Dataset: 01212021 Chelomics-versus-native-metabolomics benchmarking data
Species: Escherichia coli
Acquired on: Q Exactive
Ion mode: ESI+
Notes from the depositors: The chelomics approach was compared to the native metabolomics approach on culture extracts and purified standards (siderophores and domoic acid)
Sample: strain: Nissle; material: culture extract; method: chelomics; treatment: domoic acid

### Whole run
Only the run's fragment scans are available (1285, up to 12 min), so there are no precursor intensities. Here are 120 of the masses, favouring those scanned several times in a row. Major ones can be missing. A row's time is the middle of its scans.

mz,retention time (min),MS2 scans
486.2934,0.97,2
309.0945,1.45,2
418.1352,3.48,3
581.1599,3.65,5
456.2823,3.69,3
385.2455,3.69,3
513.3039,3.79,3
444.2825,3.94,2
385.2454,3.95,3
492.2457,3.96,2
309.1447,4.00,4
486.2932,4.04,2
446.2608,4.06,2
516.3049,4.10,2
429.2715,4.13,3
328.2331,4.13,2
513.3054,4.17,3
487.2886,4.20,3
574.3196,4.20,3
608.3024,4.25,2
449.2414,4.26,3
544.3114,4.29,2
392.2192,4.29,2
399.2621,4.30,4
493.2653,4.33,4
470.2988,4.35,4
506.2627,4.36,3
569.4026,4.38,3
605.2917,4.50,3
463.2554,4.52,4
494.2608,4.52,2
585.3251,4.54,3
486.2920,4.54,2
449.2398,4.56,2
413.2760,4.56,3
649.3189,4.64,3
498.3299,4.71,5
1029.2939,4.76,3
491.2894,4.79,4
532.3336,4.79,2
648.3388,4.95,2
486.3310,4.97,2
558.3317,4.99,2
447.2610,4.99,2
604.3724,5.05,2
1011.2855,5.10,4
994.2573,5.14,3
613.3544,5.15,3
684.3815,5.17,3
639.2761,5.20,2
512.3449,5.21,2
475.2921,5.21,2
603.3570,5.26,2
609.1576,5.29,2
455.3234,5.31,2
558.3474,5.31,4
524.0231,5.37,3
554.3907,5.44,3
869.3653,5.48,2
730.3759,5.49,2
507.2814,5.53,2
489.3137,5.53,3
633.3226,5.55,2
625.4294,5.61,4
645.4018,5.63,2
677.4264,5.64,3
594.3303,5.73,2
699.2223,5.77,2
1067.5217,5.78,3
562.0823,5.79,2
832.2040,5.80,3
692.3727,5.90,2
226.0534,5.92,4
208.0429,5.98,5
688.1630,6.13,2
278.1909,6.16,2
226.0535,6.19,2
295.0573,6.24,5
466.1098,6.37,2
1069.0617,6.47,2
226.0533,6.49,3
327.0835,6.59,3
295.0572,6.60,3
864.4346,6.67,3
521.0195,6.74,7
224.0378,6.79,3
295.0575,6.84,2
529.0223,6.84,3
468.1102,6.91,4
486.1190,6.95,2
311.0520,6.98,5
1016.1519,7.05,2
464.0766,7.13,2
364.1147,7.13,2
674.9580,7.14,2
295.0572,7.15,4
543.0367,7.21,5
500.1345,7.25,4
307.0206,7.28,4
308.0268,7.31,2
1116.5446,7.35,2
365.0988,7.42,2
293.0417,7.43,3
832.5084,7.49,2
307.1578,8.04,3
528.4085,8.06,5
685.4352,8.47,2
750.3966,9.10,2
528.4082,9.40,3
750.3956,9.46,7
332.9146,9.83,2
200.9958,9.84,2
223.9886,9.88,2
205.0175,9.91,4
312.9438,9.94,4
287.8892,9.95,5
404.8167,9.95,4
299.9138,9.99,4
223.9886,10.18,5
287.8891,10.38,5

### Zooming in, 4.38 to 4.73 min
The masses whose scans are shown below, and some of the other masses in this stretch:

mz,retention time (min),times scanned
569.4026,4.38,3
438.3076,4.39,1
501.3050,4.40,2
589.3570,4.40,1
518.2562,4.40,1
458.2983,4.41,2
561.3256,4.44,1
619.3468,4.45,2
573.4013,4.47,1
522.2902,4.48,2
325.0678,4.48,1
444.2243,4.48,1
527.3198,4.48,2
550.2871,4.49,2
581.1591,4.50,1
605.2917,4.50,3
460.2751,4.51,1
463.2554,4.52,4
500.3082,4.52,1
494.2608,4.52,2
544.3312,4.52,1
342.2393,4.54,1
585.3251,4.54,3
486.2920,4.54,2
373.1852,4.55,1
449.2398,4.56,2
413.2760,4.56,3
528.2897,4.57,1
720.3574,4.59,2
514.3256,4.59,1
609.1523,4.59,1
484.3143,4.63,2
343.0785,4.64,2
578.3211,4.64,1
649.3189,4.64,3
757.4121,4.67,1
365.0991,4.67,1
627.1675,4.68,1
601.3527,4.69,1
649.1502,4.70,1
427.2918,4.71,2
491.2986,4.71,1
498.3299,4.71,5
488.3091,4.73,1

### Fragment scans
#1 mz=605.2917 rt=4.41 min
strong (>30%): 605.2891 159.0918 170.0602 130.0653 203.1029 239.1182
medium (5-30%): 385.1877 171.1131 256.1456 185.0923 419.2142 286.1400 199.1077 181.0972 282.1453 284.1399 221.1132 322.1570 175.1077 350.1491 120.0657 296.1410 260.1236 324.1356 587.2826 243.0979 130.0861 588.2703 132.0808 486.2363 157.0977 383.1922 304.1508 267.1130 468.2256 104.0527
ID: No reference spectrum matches. Candidate ion formulas, none certain: C27H45N2O13+, score 0.25. Mass differences fit H2O to 587.2826. Low-mass fragments fit 171.1131 C8H15N2O2+, 159.0918 C10H11N2+, 132.0808 C9H10N+, 130.0653 C9H8N+, 120.0657 C4H10NO3+.

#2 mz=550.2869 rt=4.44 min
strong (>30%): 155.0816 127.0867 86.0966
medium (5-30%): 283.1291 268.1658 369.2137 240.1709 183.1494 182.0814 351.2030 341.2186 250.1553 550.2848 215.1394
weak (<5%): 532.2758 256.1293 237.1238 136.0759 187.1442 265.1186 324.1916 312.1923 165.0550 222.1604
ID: C26H40N5O8+; most likely C26H39N5O8 as [M+H]+. No structure assigned. Estimated probability 1.00. Class: Polypeptides.
Peaks: 550.2848 precursor | 369.2137 C17H29N4O5+ | 283.1291 C13H19N2O5+ | 268.1658 C13H22N3O3+ | 250.1553 C13H20N3O2+ | 240.1709 C12H22N3O2+ | 215.1394 C10H19N2O3+ | 183.1494 C10H19N2O+ | 182.0814 C9H12NO3+ | 155.0816 C7H11N2O2+ | 127.0867 C6H11N2O+ | 86.0966 C5H12N+

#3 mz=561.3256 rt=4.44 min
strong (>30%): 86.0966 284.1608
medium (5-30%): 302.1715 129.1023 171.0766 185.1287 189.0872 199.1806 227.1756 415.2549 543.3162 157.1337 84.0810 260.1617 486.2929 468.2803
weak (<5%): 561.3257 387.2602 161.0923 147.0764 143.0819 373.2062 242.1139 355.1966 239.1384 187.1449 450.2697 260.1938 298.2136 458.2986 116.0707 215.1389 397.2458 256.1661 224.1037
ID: C24H45N6O9+; most likely C24H44N6O9 as [M+H]+. No structure assigned. Estimated probability 0.99. Class: Carboxylic acids and derivatives.
Peaks: 561.3257 precursor | 543.3162 C24H43N6O8+ | 486.2929 C22H40N5O7+ | 468.2803 C22H38N5O6+ | 415.2549 C19H35N4O6+ | 387.2602 C18H35N4O5+ | 302.1715 C13H24N3O5+ | 284.1608 C13H22N3O4+ | 260.1617 C11H22N3O4+ | 227.1756 C12H23N2O2+ | 199.1806 C11H23N2O+ | 189.0872 C7H13N2O4+ | 185.1287 C9H17N2O2+ | 171.0766 C7H11N2O3+ | 157.1337 C8H17N2O+ | 129.1023 C6H13N2O+ | 86.0966 C5H12N+ | 84.0810 C5H10N+

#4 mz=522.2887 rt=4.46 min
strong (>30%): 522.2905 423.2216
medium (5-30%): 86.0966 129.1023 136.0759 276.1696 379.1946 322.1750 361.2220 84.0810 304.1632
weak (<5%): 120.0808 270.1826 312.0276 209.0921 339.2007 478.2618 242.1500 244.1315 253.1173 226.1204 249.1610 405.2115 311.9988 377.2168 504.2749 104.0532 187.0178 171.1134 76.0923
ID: C23H41N5NaO7+; most likely C23H41N5O7 as [M+Na]+. No structure assigned. Another ion of the same compound would help confirm this. Estimated probability 0.70.
Peaks: 522.2905 precursor | 478.2618 C21H37N5NaO6+ | 423.2216 C18H32N4NaO6+ | 405.2115 C18H30N4NaO5+ | 379.1946 C16H28N4NaO5+ | 339.2007 C14H28N4NaO4+ | 244.1315 C13H19NNaO2+ | 242.1500 C11H20N3O3+ | 226.1204 C13H17NNaO+ | 209.0921 C10H13N2O3+ | 171.1134 C8H15N2O2+ | 136.0759 C8H10NO+ | 129.1023 C6H13N2O+ | 120.0808 C8H10N+ | 86.0966 C5H12N+ | 84.0810 C5H10N+

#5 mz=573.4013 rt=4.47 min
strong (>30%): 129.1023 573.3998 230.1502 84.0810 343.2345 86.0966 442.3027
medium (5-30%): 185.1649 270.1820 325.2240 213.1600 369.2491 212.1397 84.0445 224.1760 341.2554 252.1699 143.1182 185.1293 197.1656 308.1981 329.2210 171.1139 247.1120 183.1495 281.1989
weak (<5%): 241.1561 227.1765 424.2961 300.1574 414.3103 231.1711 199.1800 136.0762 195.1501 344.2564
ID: C27H53N6O7+; most likely C27H52N6O7 as [M+H]+. No structure assigned. Estimated probability 0.92. Class: Carboxylic acids and derivatives.
Peaks: 573.3998 precursor | 442.3027 C21H40N5O5+ | 424.2961 C26H38N3O2+ | 414.3103 C25H40N3O2+ | 369.2491 C18H33N4O4+ | 343.2345 C16H31N4O4+ | 341.2554 C17H33N4O3+ | 308.1981 C16H26N3O3+ | 270.1820 C13H24N3O3+ | 247.1120 C18H15O+ | 241.1561 C12H21N2O3+ | 230.1502 C10H20N3O3+ | 227.1765 C12H23N2O2+ | 224.1760 C12H22N3O+ | 213.1600 C11H21N2O2+ | 212.1397 C10H18N3O2+ | 197.1656 C11H21N2O+ | 185.1649 C10H21N2O+ | 185.1293 C9H17N2O2+ | 183.1495 C10H19N2O+ | 171.1139 C8H15N2O2+ | 143.1182 C7H15N2O+ | 129.1023 C6H13N2O+ | 86.0966 C5H12N+ | 84.0810 C5H10N+ | 84.0445 C4H6NO+

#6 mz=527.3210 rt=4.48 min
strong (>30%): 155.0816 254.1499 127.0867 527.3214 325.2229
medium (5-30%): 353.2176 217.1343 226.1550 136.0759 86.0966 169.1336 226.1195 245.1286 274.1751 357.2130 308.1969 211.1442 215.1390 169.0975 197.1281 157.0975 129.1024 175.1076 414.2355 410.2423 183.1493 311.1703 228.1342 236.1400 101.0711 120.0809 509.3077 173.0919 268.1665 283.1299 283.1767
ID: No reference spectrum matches. No formula scored well. Low-mass fragments fit 173.0919 C7H13N2O3+, 169.0975 C8H13N2O2+, 157.0975 C7H13N2O2+, 136.0759 C8H10NO+, 129.1024 C6H13N2O+, 120.0809 C8H10N+, 101.0711 C4H9N2O+, 86.0966 C5H12N+.

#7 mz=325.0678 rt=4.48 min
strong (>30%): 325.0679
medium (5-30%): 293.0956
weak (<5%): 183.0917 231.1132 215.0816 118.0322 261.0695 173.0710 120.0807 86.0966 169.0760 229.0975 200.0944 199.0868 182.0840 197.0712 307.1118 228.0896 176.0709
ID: Ion formula probably C14H17N2O3S2+. Another ion of the same compound would help confirm this. Estimated probability 0.70.
Peaks: 325.0679 precursor | 293.0956 C14H17N2O3S+ | 261.0695 C13H13N2O2S+ | 231.1132 C13H15N2O2+ | 229.0975 C13H13N2O2+ | 215.0816 C12H11N2O2+ | 183.0917 C12H11N2+ | 173.0710 C10H9N2O+ | 169.0760 C11H9N2+ | 120.0807 C8H10N+ | 118.0322 C4H8NOS+ | 86.0966 C5H12N+

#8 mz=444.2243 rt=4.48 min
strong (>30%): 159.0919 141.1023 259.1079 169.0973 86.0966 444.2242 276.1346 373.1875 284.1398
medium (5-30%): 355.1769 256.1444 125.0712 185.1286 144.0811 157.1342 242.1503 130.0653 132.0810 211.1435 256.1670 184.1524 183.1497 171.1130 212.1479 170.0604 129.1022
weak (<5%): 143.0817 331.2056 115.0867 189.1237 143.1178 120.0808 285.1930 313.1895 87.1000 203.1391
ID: C22H30N5O5+; most likely C22H29N5O5 as [M+H]+. No structure assigned. Estimated probability 0.99.
Peaks: 444.2242 precursor | 373.1875 C19H25N4O4+ | 355.1769 C19H23N4O3+ | 284.1398 C16H18N3O2+ | 276.1346 C14H18N3O3+ | 259.1079 C14H15N2O3+ | 256.1444 C15H18N3O+ | 242.1503 C11H20N3O3+ | 211.1435 C11H19N2O2+ | 185.1286 C9H17N2O2+ | 183.1497 C10H19N2O+ | 171.1130 C8H15N2O2+ | 170.0604 C11H8NO+ | 169.0973 C8H13N2O2+ | 159.0919 C10H11N2+ | 157.1342 C8H17N2O+ | 144.0811 C10H10N+ | 141.1023 C7H13N2O+ | 132.0810 C9H10N+ | 130.0653 C9H8N+ | 129.1022 C6H13N2O+ | 125.0712 C6H9N2O+ | 86.0966 C5H12N+
Chance of each structure for C22H29N5O5 [M+H]+: CC(N)C(=O)N1CCCC1C(=O)NC(Cc1c[nH]c2ccccc12)C(=O)NC(C)C(=O)O (in silico), p=0.21 | other, p=0.79

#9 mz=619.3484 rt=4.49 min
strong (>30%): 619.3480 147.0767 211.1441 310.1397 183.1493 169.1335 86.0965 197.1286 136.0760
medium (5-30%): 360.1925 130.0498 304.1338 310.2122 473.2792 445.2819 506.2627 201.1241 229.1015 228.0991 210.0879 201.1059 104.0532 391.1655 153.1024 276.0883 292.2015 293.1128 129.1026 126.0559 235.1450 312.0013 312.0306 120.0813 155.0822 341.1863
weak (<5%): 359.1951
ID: C30H47N6O8+; most likely C30H46N6O8 as [M+H]+. No structure assigned. Estimated probability 0.96.
Peaks: 619.3480 precursor | 506.2627 C24H36N5O7+ | 360.1925 C19H26N3O4+ | 341.1863 C20H25N2O3+ | 310.2122 C16H28N3O3+ | 310.1397 C14H20N3O5+ | 304.1338 C20H18NO2+ | 293.1128 C14H17N2O5+ | 292.2015 C16H26N3O2+ | 235.1450 C13H19N2O2+ | 229.1015 C18H13+ | 211.1441 C11H19N2O2+ | 210.0879 C9H12N3O3+ | 201.1241 C9H17N2O3+ | 197.1286 C10H17N2O2+ | 183.1493 C10H19N2O+ | 169.1335 C9H17N2O+ | 155.0822 C7H11N2O2+ | 153.1024 C8H13N2O+ | 147.0767 C5H11N2O3+ | 136.0760 C8H10NO+ | 130.0498 C5H8NO3+ | 129.1026 C6H13N2O+ | 126.0559 C6H8NO2+ | 120.0813 C8H10N+ | 86.0965 C5H12N+

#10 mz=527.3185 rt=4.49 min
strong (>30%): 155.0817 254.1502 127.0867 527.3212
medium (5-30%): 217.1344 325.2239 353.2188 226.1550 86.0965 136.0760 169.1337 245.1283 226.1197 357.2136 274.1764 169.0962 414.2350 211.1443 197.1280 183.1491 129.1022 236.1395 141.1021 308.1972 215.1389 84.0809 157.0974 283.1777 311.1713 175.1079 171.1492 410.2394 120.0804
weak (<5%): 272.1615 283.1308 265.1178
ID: Ion formula probably C24H43N6O7+. Another ion of the same compound would help confirm this. Estimated probability 0.76.
Peaks: 527.3212 precursor | 414.2350 C18H32N5O6+ | 410.2394 C19H32N5O5+ | 357.2136 C16H29N4O5+ | 353.2188 C17H29N4O4+ | 311.1713 C14H23N4O4+ | 308.1972 C16H26N3O3+ | 283.1777 C13H23N4O3+ | 283.1308 C14H15N6O+ | 274.1764 C12H24N3O4+ | 272.1615 C12H22N3O4+ | 265.1178 C13H17N2O4+ | 254.1502 C12H20N3O3+ | 245.1283 C14H17N2O2+ | 236.1395 C12H18N3O2+ | 226.1550 C11H20N3O2+ | 226.1197 C10H16N3O3+ | 217.1344 C13H17N2O+ | 215.1389 C10H19N2O3+ | 211.1443 C11H19N2O2+ | 197.1280 C10H17N2O2+ | 183.1491 C10H19N2O+ | 175.1079 C7H15N2O3+ | 171.1492 C9H19N2O+ | 169.1337 C9H17N2O+ | 169.0962 C6H11N5O+• | 157.0974 C7H13N2O2+ | 155.0817 C7H11N2O2+ | 141.1021 C7H13N2O+ | 136.0760 C8H10NO+ | 129.1022 C6H13N2O+ | 127.0867 C6H11N2O+ | 120.0804 C8H10N+ | 86.0965 C5H12N+ | 84.0809 C5H10N+

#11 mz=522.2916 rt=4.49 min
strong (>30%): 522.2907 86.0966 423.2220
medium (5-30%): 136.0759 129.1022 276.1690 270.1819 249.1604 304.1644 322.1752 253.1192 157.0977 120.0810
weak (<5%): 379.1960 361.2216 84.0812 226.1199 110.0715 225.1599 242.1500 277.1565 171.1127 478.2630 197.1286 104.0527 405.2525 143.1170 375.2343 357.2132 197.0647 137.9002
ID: C23H41N5NaO7+; most likely C23H41N5O7 as [M+Na]+. No structure assigned. Another ion of the same compound would help confirm this. Estimated probability 0.86.
Peaks: 522.2907 precursor | 478.2630 C21H37N5NaO6+ | 423.2220 C18H32N4NaO6+ | 379.1960 C16H28N4NaO5+ | 357.2132 C16H29N4O5+ | 276.1690 C13H23N3NaO2+ | 242.1500 C11H20N3O3+ | 225.1599 C12H21N2O2+ | 197.1286 C10H17N2O2+ | 197.0647 C5H10N4NaO3+ | 171.1127 C8H15N2O2+ | 157.0977 C7H13N2O2+ | 136.0759 C8H10NO+ | 129.1022 C6H13N2O+ | 120.0810 C8H10N+ | 110.0715 C5H8N3+ | 86.0966 C5H12N+ | 84.0812 C5H10N+

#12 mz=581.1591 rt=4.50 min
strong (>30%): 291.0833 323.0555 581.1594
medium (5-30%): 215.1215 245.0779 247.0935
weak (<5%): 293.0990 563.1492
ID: Possibly a dimer of the ion at 291.0833. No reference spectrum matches. No formula scored well.

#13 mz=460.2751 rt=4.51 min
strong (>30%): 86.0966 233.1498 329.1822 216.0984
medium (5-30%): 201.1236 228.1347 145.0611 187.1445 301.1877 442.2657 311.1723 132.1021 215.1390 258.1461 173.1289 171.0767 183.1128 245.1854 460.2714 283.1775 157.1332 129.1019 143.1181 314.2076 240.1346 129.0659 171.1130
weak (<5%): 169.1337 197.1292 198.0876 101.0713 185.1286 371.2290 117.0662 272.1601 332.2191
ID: C20H38N5O7+; most likely C20H37N5O7 as [M+H]+. No structure assigned. Estimated probability 0.90.
Peaks: 442.2657 C20H36N5O6+ | 329.1822 C14H25N4O5+ | 314.2076 C15H28N3O4+ | 311.1723 C14H23N4O4+ | 301.1877 C13H25N4O4+ | 283.1775 C13H23N4O3+ | 258.1461 C11H20N3O4+ | 245.1854 C12H25N2O3+ | 240.1346 C11H18N3O3+ | 233.1498 C10H21N2O4+ | 228.1347 C10H18N3O3+ | 216.0984 C8H14N3O4+ | 215.1390 C10H19N2O3+ | 201.1236 C9H17N2O3+ | 198.0876 C8H12N3O3+ | 197.1292 C10H17N2O2+ | 187.1445 C9H19N2O2+ | 185.1286 C9H17N2O2+ | 183.1128 C9H15N2O2+ | 173.1289 C8H17N2O2+ | 171.1130 C8H15N2O2+ | 171.0767 C7H11N2O3+ | 169.1337 C9H17N2O+ | 157.1332 C8H17N2O+ | 145.0611 C5H9N2O3+ | 143.1181 C7H15N2O+ | 132.1021 C6H14NO2+ | 129.1019 C6H13N2O+ | 129.0659 C5H9N2O2+ | 101.0713 C4H9N2O+ | 86.0966 C5H12N+

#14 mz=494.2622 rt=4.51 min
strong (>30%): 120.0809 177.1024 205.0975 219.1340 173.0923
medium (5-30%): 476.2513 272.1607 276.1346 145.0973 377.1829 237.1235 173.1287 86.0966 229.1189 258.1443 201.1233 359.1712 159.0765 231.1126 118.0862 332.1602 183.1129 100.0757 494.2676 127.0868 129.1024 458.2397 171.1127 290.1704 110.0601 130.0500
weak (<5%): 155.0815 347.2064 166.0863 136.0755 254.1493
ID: C23H36N5O7+; most likely C23H35N5O7 as [M+H]+. No structure assigned. Estimated probability 0.83.
Peaks: 476.2513 C23H34N5O6+ | 458.2397 C23H32N5O5+ | 377.1829 C18H25N4O5+ | 359.1712 C18H23N4O4+ | 332.1602 C17H22N3O4+ | 290.1704 C12H24N3O5+ | 276.1346 C14H18N3O3+ | 272.1607 C12H22N3O4+ | 258.1443 C11H20N3O4+ | 254.1493 C12H20N3O3+ | 237.1235 C12H17N2O3+ | 231.1126 C13H15N2O2+ | 229.1189 C10H17N2O4+ | 219.1340 C9H19N2O4+ | 205.0975 C11H13N2O2+ | 201.1233 C9H17N2O3+ | 183.1129 C9H15N2O2+ | 177.1024 C10H13N2O+ | 173.1287 C8H17N2O2+ | 173.0923 C7H13N2O3+ | 171.1127 C8H15N2O2+ | 166.0863 C9H12NO2+ | 159.0765 C6H11N2O3+ | 155.0815 C7H11N2O2+ | 145.0973 C6H13N2O2+ | 136.0755 C8H10NO+ | 130.0500 C5H8NO3+ | 129.1024 C6H13N2O+ | 127.0868 C6H11N2O+ | 120.0809 C8H10N+ | 118.0862 C5H12NO2+ | 110.0601 C6H8NO+ | 100.0757 C5H10NO+ | 86.0966 C5H12N+
Chance of each structure for C23H35N5O7 [M+H]+: CC(NC(=O)C(Cc1ccccc1)NC(=O)CN)C(=O)NC(C(=O)NC(C(=O)O)C(C)C)C(C)O (in silico), p=0.15 | other, p=0.85

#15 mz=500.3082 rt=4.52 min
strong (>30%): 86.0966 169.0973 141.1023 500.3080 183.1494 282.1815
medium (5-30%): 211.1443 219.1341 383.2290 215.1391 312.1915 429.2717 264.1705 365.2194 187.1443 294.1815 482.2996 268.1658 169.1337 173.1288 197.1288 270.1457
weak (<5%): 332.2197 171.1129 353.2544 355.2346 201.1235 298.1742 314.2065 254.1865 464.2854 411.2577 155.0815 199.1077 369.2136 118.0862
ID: Elutes with scan 4, and the two masses fit one molecule, C23H41N5O7, as [M+Na]+ there and [M+H]+ here. So this ion is probably C23H42N5O7+.
Peaks: 500.3080 precursor | 482.2996 C23H40N5O6+ | 429.2717 C20H37N4O6+ | 383.2290 C18H31N4O5+ | 365.2194 C18H29N4O4+ | 355.2346 C17H31N4O4+ | 314.2065 C15H28N3O4+ | 312.1915 C15H26N3O4+ | 294.1815 C15H24N3O3+ | 282.1815 C14H24N3O3+ | 270.1457 C12H20N3O4+ | 268.1658 C13H22N3O3+ | 264.1705 C14H22N3O2+ | 219.1341 C9H19N2O4+ | 215.1391 C10H19N2O3+ | 211.1443 C11H19N2O2+ | 201.1235 C9H17N2O3+ | 197.1288 C10H17N2O2+ | 187.1443 C9H19N2O2+ | 183.1494 C10H19N2O+ | 173.1288 C8H17N2O2+ | 171.1129 C8H15N2O2+ | 169.1337 C9H17N2O+ | 169.0973 C8H13N2O2+ | 141.1023 C7H13N2O+ | 86.0966 C5H12N+

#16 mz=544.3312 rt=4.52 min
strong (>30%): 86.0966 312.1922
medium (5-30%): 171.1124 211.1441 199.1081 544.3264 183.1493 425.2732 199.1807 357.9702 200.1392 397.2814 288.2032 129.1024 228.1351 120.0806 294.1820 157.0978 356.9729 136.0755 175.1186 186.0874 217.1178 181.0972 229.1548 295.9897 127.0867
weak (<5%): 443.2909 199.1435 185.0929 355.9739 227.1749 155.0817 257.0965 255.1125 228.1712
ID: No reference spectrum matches. No formula scored well. Low-mass fragments fit 129.1024 C6H13N2O+, 127.0867 C6H11N2O+, 120.0806 C8H10N+, 86.0966 C5H12N+.

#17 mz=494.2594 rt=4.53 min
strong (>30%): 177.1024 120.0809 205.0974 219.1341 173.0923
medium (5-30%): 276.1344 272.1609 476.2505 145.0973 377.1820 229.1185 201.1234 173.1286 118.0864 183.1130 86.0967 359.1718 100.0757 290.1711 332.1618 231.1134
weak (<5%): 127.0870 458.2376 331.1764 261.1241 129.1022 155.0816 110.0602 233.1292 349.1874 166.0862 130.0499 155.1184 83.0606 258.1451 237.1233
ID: C23H36N5O7+; most likely C23H35N5O7 as [M+H]+. No structure assigned. Estimated probability 0.83.
Peaks: 476.2505 C23H34N5O6+ | 377.1820 C18H25N4O5+ | 359.1718 C18H23N4O4+ | 332.1618 C17H22N3O4+ | 290.1711 C12H24N3O5+ | 276.1344 C14H18N3O3+ | 272.1609 C12H22N3O4+ | 231.1134 C13H15N2O2+ | 229.1185 C10H17N2O4+ | 219.1341 C9H19N2O4+ | 205.0974 C11H13N2O2+ | 201.1234 C9H17N2O3+ | 183.1130 C9H15N2O2+ | 177.1024 C10H13N2O+ | 173.1286 C8H17N2O2+ | 173.0923 C7H13N2O3+ | 145.0973 C6H13N2O2+ | 127.0870 C6H11N2O+ | 120.0809 C8H10N+ | 118.0864 C5H12NO2+ | 100.0757 C5H10NO+ | 86.0967 C5H12N+
Chance of each structure for C23H35N5O7 [M+H]+: CC(NC(=O)C(Cc1ccccc1)NC(=O)CN)C(=O)NC(C(=O)NC(C(=O)O)C(C)C)C(C)O (in silico), p=0.15 | other, p=0.85

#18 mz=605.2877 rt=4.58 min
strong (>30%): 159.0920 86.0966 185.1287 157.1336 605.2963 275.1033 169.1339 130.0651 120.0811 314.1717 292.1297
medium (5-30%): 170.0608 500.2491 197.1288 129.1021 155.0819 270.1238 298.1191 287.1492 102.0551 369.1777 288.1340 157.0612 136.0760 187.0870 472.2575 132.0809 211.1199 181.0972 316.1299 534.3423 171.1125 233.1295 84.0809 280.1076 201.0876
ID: Comes out with scan 3, and the two masses fit one molecule, C24H44N6O9, as [M+H]+ there and [M+2Na-H]+ here. Going by this scan only: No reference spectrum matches. No formula scored well. Low-mass fragments fit 169.1339 C9H17N2O+, 159.0920 C10H11N2+, 157.0612 C6H9N2O3+, 155.0819 C7H11N2O2+, 136.0760 C8H10NO+, 132.0809 C9H10N+, 130.0651 C9H8N+, 120.0811 C8H10N+, 102.0551 C4H8NO2+, 86.0966 C5H12N+, 84.0809 C5H10N+.

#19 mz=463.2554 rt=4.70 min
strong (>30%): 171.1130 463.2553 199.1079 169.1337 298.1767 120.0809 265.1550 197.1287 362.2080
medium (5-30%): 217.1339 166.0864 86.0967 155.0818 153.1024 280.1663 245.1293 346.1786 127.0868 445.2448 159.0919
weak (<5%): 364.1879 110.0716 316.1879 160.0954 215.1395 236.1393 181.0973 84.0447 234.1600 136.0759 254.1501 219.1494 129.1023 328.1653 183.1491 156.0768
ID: C23H35N4O6+; most likely C23H34N4O6 as [M+H]+. No structure assigned. Estimated probability 1.00. Class: Polypeptides.
Peaks: 463.2553 precursor | 445.2448 C23H33N4O5+ | 364.1879 C18H26N3O5+ | 362.2080 C19H28N3O4+ | 298.1767 C14H24N3O4+ | 280.1663 C14H22N3O3+ | 265.1550 C14H21N2O3+ | 245.1293 C14H17N2O2+ | 217.1339 C13H17N2O+ | 199.1079 C9H15N2O3+ | 197.1287 C10H17N2O2+ | 171.1130 C8H15N2O2+ | 169.1337 C9H17N2O+ | 166.0864 C9H12NO2+ | 159.0919 C10H11N2+ | 155.0818 C7H11N2O2+ | 153.1024 C8H13N2O+ | 127.0868 C6H11N2O+ | 120.0809 C8H10N+ | 110.0716 C5H8N3+ | 86.0967 C5H12N+
Chance of each structure for C23H34N4O6 [M+H]+: CC(C)C(NC(=O)C1CCCN1C(=O)C(N)C(C)O)C(=O)NC(Cc1ccccc1)C(=O)O (in silico), p=0.06 | CC(C)C(NC(=O)C(Cc1ccccc1)NC(=O)C1CCCN1C(=O)C(N)C(C)O)C(=O)O (in silico), p=0.05 | other, p=0.89

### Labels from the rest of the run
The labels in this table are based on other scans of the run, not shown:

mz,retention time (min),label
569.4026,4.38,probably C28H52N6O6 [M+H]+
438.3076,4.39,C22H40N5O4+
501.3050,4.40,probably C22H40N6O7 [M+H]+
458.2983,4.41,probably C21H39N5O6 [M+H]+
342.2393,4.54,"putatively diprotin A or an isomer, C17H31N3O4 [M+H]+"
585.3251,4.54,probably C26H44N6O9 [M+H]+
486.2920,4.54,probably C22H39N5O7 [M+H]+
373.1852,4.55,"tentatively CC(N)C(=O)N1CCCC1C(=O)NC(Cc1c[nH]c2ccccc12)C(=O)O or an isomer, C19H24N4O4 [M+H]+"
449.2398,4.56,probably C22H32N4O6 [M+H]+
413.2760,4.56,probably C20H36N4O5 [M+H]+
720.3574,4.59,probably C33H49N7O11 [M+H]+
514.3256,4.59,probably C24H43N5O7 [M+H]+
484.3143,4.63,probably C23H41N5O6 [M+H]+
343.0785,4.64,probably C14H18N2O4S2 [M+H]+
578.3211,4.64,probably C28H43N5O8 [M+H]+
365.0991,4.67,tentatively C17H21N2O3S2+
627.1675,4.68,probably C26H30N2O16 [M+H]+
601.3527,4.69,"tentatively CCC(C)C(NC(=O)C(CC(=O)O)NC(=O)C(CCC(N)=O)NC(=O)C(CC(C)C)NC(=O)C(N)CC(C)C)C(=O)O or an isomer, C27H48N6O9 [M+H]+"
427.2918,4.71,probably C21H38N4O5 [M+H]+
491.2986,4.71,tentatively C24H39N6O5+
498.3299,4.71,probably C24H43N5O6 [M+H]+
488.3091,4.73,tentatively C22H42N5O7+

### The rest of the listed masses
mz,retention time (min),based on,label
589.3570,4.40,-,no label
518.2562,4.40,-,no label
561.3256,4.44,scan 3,probably C24H44N6O9 [M+H]+
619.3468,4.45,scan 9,probably C30H46N6O8 [M+H]+
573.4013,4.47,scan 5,probably C27H52N6O7 [M+H]+
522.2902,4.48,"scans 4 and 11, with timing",probably [M+Na]+ of the molecule that gives 500.3082 (C23H41N5O7)
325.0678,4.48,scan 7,tentatively C14H17N2O3S2+
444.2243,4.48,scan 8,probably C22H29N5O5 [M+H]+
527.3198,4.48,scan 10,tentatively C24H43N6O7+
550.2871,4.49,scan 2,probably C26H39N5O8 [M+H]+
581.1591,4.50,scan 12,no label
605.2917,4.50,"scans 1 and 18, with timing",probably [M+2Na-H]+ of the molecule that gives 561.3256 (C24H44N6O9)
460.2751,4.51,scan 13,probably C20H37N5O7 [M+H]+
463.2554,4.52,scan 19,probably C23H34N4O6 [M+H]+
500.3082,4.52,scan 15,probably C23H41N5O7 [M+H]+
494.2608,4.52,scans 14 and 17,probably C23H35N5O7 [M+H]+
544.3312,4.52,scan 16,no label
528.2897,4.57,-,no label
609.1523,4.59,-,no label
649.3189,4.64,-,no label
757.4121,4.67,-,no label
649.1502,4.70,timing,probably [M+Na]+ of the molecule that gives 627.1675 (C26H30N2O16)

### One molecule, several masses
- At 4.44 min, 2 masses probably come from one molecule, C24H44N6O9: 561.3256 [M+H]+ and 605.2917 [M+2Na-H]+.
- At 4.52 min, 2 masses probably come from one molecule, C23H41N5O7: 500.3082 [M+H]+ and 522.2902 [M+Na]+.
- At 4.68 min, 2 masses probably come from one molecule, C26H30N2O16: 627.1675 [M+H]+ and 649.1502 [M+Na]+.